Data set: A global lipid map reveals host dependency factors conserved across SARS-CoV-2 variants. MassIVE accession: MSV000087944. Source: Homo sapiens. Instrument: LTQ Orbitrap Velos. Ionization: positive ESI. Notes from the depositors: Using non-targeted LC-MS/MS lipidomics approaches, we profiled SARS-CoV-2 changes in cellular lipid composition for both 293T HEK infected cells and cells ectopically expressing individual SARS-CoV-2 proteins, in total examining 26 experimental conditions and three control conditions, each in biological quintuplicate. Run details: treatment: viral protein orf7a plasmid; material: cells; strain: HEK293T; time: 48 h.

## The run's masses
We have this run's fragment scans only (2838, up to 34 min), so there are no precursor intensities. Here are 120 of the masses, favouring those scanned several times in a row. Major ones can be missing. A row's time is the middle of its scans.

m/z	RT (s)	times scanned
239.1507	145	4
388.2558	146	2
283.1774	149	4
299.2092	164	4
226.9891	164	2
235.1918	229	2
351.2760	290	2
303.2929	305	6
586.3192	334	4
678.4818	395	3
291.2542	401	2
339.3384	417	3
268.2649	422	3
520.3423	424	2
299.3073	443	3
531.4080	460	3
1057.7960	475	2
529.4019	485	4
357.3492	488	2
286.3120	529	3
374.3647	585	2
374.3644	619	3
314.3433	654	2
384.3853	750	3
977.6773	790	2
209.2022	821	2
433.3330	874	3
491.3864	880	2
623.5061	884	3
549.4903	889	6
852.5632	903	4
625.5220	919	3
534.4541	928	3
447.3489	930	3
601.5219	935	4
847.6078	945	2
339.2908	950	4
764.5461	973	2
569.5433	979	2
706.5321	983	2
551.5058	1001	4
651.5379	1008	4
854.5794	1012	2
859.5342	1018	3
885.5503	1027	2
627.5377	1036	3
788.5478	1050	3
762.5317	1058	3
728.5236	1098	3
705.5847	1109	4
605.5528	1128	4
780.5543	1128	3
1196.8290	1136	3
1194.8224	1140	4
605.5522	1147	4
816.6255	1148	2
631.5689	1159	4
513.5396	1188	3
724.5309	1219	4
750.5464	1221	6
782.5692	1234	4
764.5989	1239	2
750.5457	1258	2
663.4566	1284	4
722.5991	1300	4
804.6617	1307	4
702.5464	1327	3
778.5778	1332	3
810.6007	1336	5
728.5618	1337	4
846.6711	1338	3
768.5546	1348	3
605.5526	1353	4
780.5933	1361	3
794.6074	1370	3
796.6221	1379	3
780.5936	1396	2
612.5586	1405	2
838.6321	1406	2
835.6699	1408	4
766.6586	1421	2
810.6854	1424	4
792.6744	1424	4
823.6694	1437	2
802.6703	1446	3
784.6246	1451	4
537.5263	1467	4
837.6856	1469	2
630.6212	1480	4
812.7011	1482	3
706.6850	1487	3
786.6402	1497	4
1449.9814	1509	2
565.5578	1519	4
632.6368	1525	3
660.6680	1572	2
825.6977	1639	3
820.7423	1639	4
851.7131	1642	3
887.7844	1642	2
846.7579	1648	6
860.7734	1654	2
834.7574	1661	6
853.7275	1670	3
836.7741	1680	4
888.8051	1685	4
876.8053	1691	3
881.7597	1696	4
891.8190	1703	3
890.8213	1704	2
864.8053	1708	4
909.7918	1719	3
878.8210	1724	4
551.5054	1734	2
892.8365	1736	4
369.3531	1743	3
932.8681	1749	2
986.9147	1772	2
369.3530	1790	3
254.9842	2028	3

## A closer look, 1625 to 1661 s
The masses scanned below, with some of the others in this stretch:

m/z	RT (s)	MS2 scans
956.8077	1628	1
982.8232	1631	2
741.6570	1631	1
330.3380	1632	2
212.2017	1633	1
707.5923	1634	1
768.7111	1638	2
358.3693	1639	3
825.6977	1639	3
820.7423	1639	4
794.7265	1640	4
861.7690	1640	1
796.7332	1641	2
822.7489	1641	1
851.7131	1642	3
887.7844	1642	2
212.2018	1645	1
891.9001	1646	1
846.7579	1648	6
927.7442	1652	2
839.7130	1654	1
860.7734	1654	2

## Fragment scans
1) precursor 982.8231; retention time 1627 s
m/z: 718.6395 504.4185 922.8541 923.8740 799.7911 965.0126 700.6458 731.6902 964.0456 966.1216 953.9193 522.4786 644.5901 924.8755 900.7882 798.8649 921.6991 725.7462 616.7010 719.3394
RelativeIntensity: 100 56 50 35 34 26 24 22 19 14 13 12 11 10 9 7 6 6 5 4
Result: The ion is C58H113NO8P+. This ion alone may not settle the call.

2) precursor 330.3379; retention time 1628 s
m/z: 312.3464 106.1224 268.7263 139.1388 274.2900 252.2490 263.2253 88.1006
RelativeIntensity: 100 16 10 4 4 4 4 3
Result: Tentative composition C20H44NO2+. Some main peaks are unassigned, so the spectrum may be mixed.

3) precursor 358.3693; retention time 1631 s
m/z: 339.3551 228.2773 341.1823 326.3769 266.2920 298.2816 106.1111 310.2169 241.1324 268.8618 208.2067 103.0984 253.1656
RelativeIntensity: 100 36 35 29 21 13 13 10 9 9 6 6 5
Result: Tentative composition C22H48NO2+.

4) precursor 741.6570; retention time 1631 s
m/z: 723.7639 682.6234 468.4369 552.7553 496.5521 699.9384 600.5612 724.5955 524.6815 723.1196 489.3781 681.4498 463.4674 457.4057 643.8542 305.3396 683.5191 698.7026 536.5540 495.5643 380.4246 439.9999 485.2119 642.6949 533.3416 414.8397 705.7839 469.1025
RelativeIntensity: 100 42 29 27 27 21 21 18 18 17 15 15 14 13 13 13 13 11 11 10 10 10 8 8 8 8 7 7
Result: Tentative composition C44H89N2O4S+. This ion alone may not settle the call.

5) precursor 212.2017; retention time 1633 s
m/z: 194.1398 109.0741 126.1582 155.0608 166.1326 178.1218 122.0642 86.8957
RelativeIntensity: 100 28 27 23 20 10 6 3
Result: Tentative composition C13H26NO+. Some main peaks are unassigned, so the spectrum may be mixed.

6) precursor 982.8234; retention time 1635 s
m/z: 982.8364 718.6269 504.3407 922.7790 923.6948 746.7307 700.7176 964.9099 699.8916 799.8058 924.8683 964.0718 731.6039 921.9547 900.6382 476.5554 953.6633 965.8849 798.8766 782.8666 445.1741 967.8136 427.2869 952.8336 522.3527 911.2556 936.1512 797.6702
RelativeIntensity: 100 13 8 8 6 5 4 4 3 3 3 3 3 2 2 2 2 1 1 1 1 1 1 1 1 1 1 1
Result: The ion is C58H113NO8P+. This ion alone may not settle the call.

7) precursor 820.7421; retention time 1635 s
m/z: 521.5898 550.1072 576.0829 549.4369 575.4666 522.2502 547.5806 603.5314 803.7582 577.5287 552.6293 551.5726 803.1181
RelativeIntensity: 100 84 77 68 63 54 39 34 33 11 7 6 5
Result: Tentative composition C51H98NO6+. Some main peaks are unassigned, so the spectrum may be mixed.

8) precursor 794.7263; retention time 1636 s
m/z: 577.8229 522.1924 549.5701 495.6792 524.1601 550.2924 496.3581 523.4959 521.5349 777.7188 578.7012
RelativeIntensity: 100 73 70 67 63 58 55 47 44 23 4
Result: Tentative composition C49H96NO6+. Some main peaks are unassigned, so the spectrum may be mixed.

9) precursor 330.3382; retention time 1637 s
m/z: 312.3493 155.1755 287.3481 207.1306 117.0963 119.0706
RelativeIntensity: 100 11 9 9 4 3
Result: Tentative composition C20H44NO2+. Some main peaks are unassigned, so the spectrum may be mixed.

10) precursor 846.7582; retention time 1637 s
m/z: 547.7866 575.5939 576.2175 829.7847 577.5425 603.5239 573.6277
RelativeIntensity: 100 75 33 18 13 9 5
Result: The ion is C53H100NO6+. A better scan would help confirm this. Some main peaks are unassigned, so the spectrum may be mixed.

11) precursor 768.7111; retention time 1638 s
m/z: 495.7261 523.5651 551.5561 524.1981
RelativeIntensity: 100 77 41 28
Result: Tentative composition C47H94NO6+. Some main peaks are unassigned, so the spectrum may be mixed.

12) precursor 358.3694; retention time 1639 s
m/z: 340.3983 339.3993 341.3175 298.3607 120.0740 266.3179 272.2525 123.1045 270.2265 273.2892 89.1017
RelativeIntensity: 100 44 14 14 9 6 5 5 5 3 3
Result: Tentative composition C22H48NO2+. A better scan would help confirm this.

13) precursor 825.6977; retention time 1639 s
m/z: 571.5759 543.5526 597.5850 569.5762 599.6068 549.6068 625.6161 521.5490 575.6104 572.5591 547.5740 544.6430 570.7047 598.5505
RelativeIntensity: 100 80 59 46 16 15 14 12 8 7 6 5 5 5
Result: The ion is C51H94NaO6+. A better scan would help confirm this.

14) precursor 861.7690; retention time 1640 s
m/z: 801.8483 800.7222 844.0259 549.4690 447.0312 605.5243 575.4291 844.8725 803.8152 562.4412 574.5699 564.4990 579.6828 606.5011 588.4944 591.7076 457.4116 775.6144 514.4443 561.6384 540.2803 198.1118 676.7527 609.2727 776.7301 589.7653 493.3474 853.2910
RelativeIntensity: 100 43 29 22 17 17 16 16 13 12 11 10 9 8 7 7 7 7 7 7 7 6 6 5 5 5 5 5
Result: Tentative composition C53H101N2O6+. This ion alone may not settle the call.

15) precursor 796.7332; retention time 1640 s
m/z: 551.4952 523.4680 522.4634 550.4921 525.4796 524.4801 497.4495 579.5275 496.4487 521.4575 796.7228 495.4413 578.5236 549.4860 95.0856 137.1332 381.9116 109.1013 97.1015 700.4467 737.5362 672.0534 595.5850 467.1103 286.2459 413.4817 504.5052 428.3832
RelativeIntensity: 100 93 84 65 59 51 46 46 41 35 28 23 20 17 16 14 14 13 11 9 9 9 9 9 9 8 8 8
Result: Tentative composition C49H96NO6+. What was isolated is the M+2 isotope of that ion.

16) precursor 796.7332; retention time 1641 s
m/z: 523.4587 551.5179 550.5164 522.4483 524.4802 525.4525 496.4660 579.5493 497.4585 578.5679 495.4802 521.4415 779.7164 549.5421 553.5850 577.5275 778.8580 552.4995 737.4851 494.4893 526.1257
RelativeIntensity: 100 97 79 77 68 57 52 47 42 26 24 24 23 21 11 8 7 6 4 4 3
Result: Tentative composition C49H96NO6+. What was isolated is the M+2 isotope of that ion.

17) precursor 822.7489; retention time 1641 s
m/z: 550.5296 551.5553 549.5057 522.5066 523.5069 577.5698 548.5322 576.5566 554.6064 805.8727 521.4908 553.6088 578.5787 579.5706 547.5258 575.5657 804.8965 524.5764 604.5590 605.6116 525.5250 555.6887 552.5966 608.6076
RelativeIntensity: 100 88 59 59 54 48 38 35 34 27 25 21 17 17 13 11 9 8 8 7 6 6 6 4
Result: Tentative composition C51H98NO6+. What was isolated is the M+2 isotope of that ion.

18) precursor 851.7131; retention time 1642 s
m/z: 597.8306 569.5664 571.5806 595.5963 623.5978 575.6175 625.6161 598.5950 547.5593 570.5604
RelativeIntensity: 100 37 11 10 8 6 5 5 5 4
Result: The ion is C53H96NaO6+. A better scan would help confirm this. Some main peaks are unassigned, so the spectrum may be mixed.

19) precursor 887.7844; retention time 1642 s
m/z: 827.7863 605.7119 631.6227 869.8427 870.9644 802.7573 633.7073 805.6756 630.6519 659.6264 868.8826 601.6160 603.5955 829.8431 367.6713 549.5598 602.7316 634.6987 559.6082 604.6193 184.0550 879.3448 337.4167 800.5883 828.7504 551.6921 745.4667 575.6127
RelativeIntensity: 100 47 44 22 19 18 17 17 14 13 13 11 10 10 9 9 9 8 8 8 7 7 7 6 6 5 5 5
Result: Tentative composition C55H103N2O6+. This ion alone may not settle the call.

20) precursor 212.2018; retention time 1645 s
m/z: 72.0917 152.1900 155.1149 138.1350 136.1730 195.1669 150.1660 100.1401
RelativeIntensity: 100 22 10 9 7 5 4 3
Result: Tentative composition C13H26NO+. Some main peaks are unassigned, so the spectrum may be mixed.

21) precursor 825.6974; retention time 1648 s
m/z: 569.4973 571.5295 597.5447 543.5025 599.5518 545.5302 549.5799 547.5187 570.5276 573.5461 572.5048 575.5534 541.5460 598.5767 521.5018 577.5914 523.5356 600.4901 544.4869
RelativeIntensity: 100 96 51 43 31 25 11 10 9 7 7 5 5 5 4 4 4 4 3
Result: The ion is C51H94NaO6+. A better scan would help confirm this.

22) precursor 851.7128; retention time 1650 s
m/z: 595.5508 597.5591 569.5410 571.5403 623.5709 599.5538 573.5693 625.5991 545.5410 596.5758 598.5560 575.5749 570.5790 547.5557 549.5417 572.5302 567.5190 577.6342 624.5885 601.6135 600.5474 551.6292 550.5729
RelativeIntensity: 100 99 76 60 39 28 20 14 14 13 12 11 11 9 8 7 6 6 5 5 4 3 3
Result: The ion is C53H96NaO6+. A better scan would help confirm this.

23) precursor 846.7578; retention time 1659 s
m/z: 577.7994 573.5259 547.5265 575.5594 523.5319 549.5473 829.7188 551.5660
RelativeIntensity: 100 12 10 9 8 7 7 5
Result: Tentative composition C53H100NO6+. A better scan would help confirm this. Some main peaks are unassigned, so the spectrum may be mixed.

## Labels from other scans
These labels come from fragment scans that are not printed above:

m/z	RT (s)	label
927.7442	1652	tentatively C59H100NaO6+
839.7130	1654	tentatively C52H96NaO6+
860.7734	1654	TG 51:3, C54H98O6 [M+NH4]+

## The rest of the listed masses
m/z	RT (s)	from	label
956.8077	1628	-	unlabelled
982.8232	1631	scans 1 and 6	probably C58H113NO8P+
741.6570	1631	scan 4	tentatively C44H89N2O4S+
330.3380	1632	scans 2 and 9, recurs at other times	tentatively C20H44NO2+ (the spectrum may be mixed) (perhaps background, or a peak's tail)
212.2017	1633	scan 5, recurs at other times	tentatively C13H26NO+ (the spectrum may be mixed) (perhaps background, or a peak's tail)
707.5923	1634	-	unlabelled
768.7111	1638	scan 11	tentatively C47H94NO6+ (the spectrum may be mixed)
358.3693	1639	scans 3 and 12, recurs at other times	tentatively C22H48NO2+ (perhaps background, or a peak's tail)
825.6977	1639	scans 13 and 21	probably C51H94NaO6+
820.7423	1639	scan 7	tentatively C51H98NO6+ (the spectrum may be mixed)
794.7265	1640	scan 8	tentatively C49H96NO6+ (the spectrum may be mixed)
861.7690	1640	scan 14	tentatively C53H101N2O6+
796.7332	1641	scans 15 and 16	perhaps an isotope peak of C49H96NO6+
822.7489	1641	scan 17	perhaps an isotope peak of C51H98NO6+
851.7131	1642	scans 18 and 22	probably C53H96NaO6+ (the spectrum may be mixed)
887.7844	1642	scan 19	tentatively C55H103N2O6+
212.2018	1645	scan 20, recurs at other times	tentatively C13H26NO+ (the spectrum may be mixed) (perhaps background, or a peak's tail)
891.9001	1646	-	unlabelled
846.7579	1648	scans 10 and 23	probably C53H100NO6+ (the spectrum may be mixed)